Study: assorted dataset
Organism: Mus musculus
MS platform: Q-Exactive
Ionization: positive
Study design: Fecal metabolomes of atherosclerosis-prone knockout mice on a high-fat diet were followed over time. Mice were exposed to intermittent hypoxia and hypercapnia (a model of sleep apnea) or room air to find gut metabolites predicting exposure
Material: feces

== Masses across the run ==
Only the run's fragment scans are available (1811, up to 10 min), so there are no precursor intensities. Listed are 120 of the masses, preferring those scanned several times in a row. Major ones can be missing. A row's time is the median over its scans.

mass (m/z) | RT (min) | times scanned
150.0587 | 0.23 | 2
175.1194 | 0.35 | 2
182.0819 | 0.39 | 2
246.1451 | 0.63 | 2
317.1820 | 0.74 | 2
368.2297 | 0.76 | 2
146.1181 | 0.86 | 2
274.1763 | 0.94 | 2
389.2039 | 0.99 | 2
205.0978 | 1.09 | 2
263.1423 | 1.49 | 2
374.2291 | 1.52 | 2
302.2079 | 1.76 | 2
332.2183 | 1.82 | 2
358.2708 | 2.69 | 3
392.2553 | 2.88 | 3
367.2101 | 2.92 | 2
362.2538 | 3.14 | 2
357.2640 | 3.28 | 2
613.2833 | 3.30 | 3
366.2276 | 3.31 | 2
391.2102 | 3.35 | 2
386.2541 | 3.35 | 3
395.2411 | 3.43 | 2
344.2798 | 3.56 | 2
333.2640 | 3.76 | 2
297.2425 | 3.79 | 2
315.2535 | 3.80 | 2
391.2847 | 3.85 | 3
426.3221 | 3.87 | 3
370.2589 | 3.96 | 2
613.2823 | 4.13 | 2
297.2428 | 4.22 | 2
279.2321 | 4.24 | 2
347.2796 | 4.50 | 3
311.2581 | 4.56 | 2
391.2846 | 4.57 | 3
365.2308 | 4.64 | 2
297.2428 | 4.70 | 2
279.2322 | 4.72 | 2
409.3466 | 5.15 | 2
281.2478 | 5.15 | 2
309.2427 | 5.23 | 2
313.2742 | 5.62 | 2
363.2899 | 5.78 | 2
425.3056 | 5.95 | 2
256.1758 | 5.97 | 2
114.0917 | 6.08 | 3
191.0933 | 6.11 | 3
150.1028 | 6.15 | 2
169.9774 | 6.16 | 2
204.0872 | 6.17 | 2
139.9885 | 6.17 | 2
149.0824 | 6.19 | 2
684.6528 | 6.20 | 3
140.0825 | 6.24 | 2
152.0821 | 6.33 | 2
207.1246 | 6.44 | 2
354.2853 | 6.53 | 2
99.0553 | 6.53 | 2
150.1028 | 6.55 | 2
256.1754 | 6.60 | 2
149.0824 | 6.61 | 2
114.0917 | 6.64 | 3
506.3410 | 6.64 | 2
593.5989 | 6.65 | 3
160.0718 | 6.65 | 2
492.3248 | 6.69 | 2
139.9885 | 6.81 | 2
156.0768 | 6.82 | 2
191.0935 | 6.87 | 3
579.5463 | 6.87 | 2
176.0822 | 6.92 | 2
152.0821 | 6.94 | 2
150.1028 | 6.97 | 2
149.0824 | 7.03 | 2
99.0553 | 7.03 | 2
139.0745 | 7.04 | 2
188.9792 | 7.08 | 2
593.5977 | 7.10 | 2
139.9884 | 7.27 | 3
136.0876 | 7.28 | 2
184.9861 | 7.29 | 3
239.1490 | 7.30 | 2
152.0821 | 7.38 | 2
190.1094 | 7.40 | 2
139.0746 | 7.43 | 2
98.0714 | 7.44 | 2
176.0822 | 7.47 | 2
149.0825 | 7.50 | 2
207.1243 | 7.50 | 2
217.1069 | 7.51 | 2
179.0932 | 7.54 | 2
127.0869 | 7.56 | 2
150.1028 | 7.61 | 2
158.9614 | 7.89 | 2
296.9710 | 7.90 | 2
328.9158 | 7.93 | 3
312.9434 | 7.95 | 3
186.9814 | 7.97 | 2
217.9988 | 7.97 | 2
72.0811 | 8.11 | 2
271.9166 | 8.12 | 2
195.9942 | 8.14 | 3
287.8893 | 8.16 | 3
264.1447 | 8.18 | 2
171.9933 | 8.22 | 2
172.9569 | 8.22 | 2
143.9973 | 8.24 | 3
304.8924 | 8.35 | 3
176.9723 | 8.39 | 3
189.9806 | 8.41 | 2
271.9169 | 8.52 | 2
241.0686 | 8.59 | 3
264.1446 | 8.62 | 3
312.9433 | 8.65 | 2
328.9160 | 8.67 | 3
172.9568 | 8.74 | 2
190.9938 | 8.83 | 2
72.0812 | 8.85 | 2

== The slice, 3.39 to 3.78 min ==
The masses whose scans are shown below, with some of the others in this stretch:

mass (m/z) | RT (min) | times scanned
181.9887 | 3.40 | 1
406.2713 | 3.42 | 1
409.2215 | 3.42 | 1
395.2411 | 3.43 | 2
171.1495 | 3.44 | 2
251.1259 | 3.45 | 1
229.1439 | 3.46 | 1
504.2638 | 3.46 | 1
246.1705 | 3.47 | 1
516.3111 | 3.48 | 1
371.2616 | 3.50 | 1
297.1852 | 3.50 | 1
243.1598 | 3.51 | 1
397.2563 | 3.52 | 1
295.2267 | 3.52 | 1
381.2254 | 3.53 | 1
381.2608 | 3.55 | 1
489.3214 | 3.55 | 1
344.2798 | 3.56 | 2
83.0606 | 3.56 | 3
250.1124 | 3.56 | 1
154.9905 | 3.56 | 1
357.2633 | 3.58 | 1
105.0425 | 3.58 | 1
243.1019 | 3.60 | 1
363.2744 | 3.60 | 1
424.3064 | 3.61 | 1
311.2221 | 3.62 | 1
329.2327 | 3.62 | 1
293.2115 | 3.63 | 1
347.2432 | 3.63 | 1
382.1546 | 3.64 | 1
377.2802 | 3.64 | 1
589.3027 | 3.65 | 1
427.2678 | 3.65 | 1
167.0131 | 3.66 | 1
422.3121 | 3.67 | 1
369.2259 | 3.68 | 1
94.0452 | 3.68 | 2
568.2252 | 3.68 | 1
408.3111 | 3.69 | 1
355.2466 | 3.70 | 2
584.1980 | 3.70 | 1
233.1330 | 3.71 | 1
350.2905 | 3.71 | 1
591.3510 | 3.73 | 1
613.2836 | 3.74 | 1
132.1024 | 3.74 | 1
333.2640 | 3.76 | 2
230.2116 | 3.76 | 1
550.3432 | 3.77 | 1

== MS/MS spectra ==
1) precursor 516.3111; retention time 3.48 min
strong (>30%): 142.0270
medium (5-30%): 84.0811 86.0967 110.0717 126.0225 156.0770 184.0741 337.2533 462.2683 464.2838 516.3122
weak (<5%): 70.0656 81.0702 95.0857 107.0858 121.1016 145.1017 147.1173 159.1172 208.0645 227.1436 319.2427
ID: Fragments with one fitting formula: 156.0770 C6H10N3O2+, 110.0717 C5H8N3+, 86.0967 C5H12N+, 84.0811 C5H10N+. Tentative formulas, best first: C25H46N3O6S+ 0.24. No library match. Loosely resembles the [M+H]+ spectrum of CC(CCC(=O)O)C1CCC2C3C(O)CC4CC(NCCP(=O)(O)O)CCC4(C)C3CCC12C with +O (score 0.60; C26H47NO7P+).

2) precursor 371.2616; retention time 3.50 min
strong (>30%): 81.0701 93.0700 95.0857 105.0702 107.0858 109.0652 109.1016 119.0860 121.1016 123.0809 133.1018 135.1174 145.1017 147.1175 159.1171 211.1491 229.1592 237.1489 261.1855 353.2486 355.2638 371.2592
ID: Tentative composition C20H36NO5+. What was isolated is the M+1 isotope of that ion.

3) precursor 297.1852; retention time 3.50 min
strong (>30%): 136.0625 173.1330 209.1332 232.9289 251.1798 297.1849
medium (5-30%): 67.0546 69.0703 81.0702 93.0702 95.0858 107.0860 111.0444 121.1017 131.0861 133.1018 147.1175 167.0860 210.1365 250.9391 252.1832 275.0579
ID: Neutral losses: CH2O2 to 251.1798. Fragments with one fitting formula: 173.1330 C13H17+, 136.0625 C5H6N5+, 121.1017 C9H13+, 95.0858 C7H11+, 81.0702 C6H9+. Commonly read as 136.0625 (protonated adenine), though other structures fit. No formula scored well. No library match.

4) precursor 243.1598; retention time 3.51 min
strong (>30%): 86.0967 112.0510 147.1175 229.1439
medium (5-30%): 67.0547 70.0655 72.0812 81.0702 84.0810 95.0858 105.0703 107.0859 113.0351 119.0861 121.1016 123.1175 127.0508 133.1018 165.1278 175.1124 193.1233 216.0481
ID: Fragments with one fitting formula: 165.1278 C11H17O+, 123.1175 C9H15+, 86.0967 C5H12N+, 84.0810 C5H10N+, 81.0702 C6H9+. Commonly read as 86.0967 (leucine or isoleucine immonium), 84.0810 (lysine or pipecolate immonium), though other structures fit. No formula scored well. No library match.

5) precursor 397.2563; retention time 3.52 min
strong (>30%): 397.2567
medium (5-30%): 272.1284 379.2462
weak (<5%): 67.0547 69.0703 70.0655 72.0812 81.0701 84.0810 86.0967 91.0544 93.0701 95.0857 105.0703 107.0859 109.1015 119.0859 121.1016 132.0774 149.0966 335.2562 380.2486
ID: Neutral losses: H2O to 379.2462. Fragments with one fitting formula: 95.0857 C7H11+, 93.0701 C7H9+, 86.0967 C5H12N+, 84.0810 C5H10N+, 81.0701 C6H9+. Commonly read as 86.0967 (leucine or isoleucine immonium), 84.0810 (lysine or pipecolate immonium), though other structures fit. No formula scored well. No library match.

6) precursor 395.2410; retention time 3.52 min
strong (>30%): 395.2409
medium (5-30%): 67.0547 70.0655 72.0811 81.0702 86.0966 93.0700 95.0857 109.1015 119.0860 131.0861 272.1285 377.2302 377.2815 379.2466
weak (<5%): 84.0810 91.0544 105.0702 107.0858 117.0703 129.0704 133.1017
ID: Neutral losses: H2O to 377.2302. Fragments with one fitting formula: 131.0861 C10H11+, 119.0860 C9H11+, 95.0857 C7H11+, 81.0702 C6H9+, 70.0655 C4H8N+. Commonly read as 70.0655 (proline immonium), though other structures fit. No formula scored well. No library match.

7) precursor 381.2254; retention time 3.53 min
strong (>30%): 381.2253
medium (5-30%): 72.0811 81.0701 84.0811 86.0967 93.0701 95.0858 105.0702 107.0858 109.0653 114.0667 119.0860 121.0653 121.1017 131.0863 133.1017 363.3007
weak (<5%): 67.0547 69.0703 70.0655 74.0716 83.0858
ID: Fragments with one fitting formula: 121.0653 C8H9O+, 114.0667 C4H8N3O+, 93.0701 C7H9+, 81.0701 C6H9+, 72.0811 C4H10N+. Tentative formulas, best first: C17H29N6O4+ 0.13. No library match.

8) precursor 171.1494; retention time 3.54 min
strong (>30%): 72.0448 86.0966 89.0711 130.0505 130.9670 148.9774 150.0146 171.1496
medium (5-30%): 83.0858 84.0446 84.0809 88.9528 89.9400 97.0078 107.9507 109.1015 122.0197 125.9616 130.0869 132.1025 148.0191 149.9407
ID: The ion is C9H19N2O+. A better scan would help confirm this.

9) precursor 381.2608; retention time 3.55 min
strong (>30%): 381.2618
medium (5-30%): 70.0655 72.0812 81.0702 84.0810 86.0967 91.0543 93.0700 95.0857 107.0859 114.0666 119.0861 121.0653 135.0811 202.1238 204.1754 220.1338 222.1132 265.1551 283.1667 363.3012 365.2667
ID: Fragments with one fitting formula: 121.0653 C8H9O+, 114.0666 C4H8N3O+, 86.0967 C5H12N+, 81.0702 C6H9+, 72.0812 C4H10N+. Commonly read as 86.0967 (leucine or isoleucine immonium), though other structures fit. Tentative formulas, best first: C18H33N6O3+ 0.10. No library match.

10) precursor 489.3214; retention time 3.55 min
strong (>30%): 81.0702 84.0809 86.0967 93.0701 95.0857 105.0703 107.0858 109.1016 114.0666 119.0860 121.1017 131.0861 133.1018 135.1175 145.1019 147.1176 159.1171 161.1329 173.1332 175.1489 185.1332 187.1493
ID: Fragments with one fitting formula: 161.1329 C12H17+, 159.1171 C12H15+, 133.1018 C10H13+, 121.1017 C9H13+, 119.0860 C9H11+. No formula scored well. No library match.

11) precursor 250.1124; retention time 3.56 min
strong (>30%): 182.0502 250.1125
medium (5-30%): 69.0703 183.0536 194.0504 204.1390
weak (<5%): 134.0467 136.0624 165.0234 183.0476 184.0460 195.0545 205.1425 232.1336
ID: Neutral losses: C4H8 to 194.0504, C5H8 to 182.0502. Assigned product ions: 194.0504 C7H8N5S+, 182.0502 C6H8N5S+, 69.0703 C5H9+. [M+H]+ of C11H15N5S; best candidate, uncertain: N-(3-methylbut-2-enyl)-2-methylsulfanyl-7H-purin-6-amine, CSc1nc(NCC=C(C)C)c2[nH]cnc2n1. Class: Imidazopyrimidines.
Ranked candidates for C11H15N5S [M+H]+: N-(3-methylbut-2-enyl)-2-methylsulfanyl-7H-purin-6-amine, CSc1nc(NCC=C(C)C)c2[nH]cnc2n1: 0.69; not listed: 0.31

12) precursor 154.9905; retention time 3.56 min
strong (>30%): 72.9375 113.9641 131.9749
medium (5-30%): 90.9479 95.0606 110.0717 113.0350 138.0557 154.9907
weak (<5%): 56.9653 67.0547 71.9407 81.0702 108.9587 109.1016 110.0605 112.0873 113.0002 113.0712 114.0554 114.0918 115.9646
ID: Reads as inorganic or metal-containing ion.

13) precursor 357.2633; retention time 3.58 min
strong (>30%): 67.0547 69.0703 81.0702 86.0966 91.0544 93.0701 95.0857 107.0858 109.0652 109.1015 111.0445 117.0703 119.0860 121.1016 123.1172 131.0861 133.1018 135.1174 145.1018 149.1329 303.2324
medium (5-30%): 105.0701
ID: Neutral losses: 3 H2O to 303.2324. Fragments with one fitting formula: 121.1016 C9H13+, 109.1015 C8H13+, 107.0858 C8H11+, 95.0857 C7H11+, 81.0702 C6H9+. No formula scored well. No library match.

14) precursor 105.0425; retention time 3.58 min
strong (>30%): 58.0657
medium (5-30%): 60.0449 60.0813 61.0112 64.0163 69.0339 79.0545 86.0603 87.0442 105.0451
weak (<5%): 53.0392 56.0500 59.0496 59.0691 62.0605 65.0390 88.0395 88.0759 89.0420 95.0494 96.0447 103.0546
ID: The ion is C4H6N2Na+. Another ion of the same compound would help confirm this. Much of the strong signal is not assigned to this ion.

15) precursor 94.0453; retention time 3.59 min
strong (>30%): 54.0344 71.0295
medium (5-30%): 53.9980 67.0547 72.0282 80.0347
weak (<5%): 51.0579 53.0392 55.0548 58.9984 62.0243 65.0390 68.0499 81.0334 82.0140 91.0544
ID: No formula scored well. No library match.

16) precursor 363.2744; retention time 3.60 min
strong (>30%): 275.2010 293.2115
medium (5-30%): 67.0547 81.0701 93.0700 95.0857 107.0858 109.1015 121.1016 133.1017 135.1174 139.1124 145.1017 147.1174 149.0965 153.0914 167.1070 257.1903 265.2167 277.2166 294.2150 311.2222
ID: Tentative composition C19H39O6+.

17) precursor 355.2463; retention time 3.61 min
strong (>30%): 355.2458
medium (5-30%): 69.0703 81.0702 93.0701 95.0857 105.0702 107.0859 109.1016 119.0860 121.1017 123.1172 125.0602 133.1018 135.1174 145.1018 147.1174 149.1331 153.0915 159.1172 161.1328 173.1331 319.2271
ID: Ion C18H36NaO5+, likely [M+Na]+ of C18H36O5; structure open. Another ion of the same compound would help confirm this.

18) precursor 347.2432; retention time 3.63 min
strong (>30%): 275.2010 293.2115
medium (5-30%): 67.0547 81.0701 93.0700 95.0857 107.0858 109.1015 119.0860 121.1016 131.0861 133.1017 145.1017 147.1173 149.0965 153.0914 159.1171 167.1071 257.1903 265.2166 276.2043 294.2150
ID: Neutral losses: 3 H2O to 293.2115. Assigned ions: 293.2115 C18H29O3+, 275.2010 C18H27O2+. Ion C18H35O6+, likely [M+H]+ of C18H34O6; structure open.

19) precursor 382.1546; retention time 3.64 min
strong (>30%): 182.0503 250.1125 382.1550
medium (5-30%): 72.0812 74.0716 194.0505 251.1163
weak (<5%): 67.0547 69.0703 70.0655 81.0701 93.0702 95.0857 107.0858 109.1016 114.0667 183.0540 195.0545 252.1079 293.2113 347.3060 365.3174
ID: Neutral losses: C5H8O4 to 250.1125. Fragments: 250.1125 C11H16N5S+, 194.0505 C7H8N5S+, 182.0503 C6H8N5S+, 72.0812 C4H10N+. Likely CSc1nc(NCC=C(C)C)c2ncn(C3OC(CO)C(O)C3O)c2n1 (C16H23N5O4S, [M+H]+).
Ranked candidates for C16H23N5O4S [M+H]+: CSc1nc(NCC=C(C)C)c2ncn(C3OC(CO)C(O)C3O)c2n1: 0.74; not listed: 0.26

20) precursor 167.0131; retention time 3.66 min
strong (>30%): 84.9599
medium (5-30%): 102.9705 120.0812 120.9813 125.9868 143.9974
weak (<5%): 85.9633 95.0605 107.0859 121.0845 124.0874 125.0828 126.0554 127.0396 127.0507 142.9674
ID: Probably not a sample metabolite as such: calcium adduct ion, CaC5H7N2O2+.

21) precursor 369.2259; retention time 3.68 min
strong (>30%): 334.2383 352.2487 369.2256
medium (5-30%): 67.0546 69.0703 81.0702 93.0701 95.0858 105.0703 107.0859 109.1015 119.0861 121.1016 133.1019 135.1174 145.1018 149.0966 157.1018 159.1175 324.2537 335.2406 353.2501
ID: Appears at about the same time as scan 18, and together they fit one molecule, C18H34O6, as [M+H]+ there and [M+Na]+ here. So this ion is probably C18H34NaO6+.

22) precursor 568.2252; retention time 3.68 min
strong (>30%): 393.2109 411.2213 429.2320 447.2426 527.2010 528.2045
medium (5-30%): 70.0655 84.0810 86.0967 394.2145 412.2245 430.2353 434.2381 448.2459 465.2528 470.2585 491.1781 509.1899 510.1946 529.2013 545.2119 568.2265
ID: Fragments with one fitting formula: 86.0967 C5H12N+, 84.0810 C5H10N+, 70.0655 C4H8N+. No formula scored well. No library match.

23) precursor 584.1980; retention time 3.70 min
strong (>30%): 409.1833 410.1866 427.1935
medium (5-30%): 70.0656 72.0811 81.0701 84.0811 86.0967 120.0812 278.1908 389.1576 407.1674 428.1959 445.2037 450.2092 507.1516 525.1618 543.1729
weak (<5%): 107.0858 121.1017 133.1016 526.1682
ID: Fragments with one fitting formula: 120.0812 C8H10N+, 86.0967 C5H12N+, 84.0811 C5H10N+, 72.0811 C4H10N+, 70.0656 C4H8N+. Commonly read as 86.0967 (leucine or isoleucine immonium), though other structures fit. No formula scored well. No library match.

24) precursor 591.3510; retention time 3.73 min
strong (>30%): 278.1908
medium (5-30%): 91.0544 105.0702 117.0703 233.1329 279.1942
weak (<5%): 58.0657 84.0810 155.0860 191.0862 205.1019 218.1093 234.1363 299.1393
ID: Fragments with one fitting formula: 117.0703 C9H9+, 105.0702 C8H9+, 91.0544 C7H7+. No formula scored well. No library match.

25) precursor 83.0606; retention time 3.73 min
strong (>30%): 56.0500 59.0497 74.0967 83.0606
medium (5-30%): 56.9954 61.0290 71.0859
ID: Neutral losses: HCN to 56.0500. [M+H]+ of C4H6N2; best candidate, uncertain: Fomepizole, Cc1cn[nH]c1.

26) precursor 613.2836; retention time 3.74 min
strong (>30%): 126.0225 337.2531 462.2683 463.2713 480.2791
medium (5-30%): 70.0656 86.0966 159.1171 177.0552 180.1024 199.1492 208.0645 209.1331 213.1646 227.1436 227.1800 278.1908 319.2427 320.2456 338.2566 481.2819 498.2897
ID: Fragment formulas: 227.1436 C16H19O+, 208.0645 C7H14NO4S+, 180.1024 C10H14NO2+, 177.0552 C10H9O3+, 126.0225 C2H8NO3S+, 86.0966 C5H12N+. The ion is C26H49N2O10S2+. Class: Steroids and steroid derivatives.

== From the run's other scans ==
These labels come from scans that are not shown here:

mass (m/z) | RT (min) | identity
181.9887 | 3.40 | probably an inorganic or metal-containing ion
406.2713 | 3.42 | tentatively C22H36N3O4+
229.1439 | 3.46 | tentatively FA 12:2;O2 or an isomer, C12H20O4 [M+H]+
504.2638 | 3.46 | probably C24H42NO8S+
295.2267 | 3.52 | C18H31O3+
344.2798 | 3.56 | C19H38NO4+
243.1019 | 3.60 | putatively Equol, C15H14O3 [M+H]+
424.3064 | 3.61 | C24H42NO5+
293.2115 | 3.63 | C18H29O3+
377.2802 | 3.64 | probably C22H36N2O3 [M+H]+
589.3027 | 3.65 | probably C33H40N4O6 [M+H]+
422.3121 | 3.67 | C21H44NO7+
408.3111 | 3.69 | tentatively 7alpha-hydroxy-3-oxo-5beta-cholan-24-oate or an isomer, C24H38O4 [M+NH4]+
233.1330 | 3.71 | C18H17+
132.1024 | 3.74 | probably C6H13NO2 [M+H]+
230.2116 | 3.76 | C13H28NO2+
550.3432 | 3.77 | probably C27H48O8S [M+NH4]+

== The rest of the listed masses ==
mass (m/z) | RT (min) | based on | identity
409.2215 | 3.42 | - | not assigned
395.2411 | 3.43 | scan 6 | not assigned
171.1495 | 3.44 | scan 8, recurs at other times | probably C9H19N2O+ (perhaps background, or a peak's tail)
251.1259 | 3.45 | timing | probably [M+Na]+ of the molecule that gives 229.1439 (tentatively FA 12:2;O2 or an isomer)
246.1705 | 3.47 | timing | probably [M+NH4]+ of the molecule that gives 229.1439 (tentatively FA 12:2;O2 or an isomer)
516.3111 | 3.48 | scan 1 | not assigned
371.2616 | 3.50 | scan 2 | perhaps an isotope peak of C20H36NO5+
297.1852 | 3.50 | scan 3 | not assigned
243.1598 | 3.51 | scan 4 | not assigned
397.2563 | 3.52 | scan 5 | not assigned
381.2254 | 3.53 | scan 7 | not assigned
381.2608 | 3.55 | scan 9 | not assigned
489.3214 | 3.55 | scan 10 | not assigned
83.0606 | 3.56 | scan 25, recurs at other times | tentatively Fomepizole, C4H6N2 [M+H]+ (perhaps background, or a peak's tail)
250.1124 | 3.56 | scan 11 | tentatively N-(3-methylbut-2-enyl)-2-methylsulfanyl-7H-purin-6-amine, C11H15N5S [M+H]+
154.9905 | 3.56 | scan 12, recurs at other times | probably an inorganic or metal-containing ion (perhaps background, or a peak's tail)
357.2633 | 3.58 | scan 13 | not assigned
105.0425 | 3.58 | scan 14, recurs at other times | probably C4H6N2Na+ (the spectrum may be mixed) (perhaps background, or a peak's tail)
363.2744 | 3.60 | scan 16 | tentatively C19H39O6+
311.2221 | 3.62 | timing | probably [M+H-2H2O]+ of the molecule that gives 347.2432 (C18H34O6)
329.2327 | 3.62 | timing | probably [M+H-H2O]+ of the molecule that gives 347.2432 (C18H34O6)
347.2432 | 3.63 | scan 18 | probably C18H34O6 [M+H]+
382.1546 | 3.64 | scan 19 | likely CSc1nc(NCC=C(C)C)c2ncn(C3OC(CO)C(O)C3O)c2n1, C16H23N5O4S [M+H]+
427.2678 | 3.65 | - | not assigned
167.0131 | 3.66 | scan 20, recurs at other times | probably a calcium adduct ion (perhaps background, or a peak's tail)
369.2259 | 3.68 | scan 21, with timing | probably [M+Na]+ of the molecule that gives 347.2432 (C18H34O6)
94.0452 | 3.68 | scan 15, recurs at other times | not assigned (perhaps background, or a peak's tail)
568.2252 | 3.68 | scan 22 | not assigned
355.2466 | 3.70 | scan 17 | probably C18H36O5 [M+Na]+
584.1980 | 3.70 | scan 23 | not assigned
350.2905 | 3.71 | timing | probably [M+NH4]+ of the molecule that gives 355.2466 (C18H36O5)
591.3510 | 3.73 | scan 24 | not assigned
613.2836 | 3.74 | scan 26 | C26H49N2O10S2+
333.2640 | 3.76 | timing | probably [M+H]+ of the molecule that gives 355.2466 (C18H36O5)

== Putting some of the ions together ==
- At 3.46 min, 3 masses probably come from one molecule, tentatively FA 12:2;O2 or an isomer (C12H20O4): 229.1439 [M+H]+, 251.1259 [M+Na]+ and 246.1705 [M+NH4]+.
- At 3.63 min, 4 masses probably come from one molecule, C18H34O6: 347.2432 [M+H]+, 369.2259 [M+Na]+, 329.2327 [M+H-H2O]+ and 311.2221 [M+H-2H2O]+.
- At 3.70 min, 3 masses probably come from one molecule, C18H36O5: 355.2466 [M+Na]+, 333.2640 [M+H]+ and 350.2905 [M+NH4]+.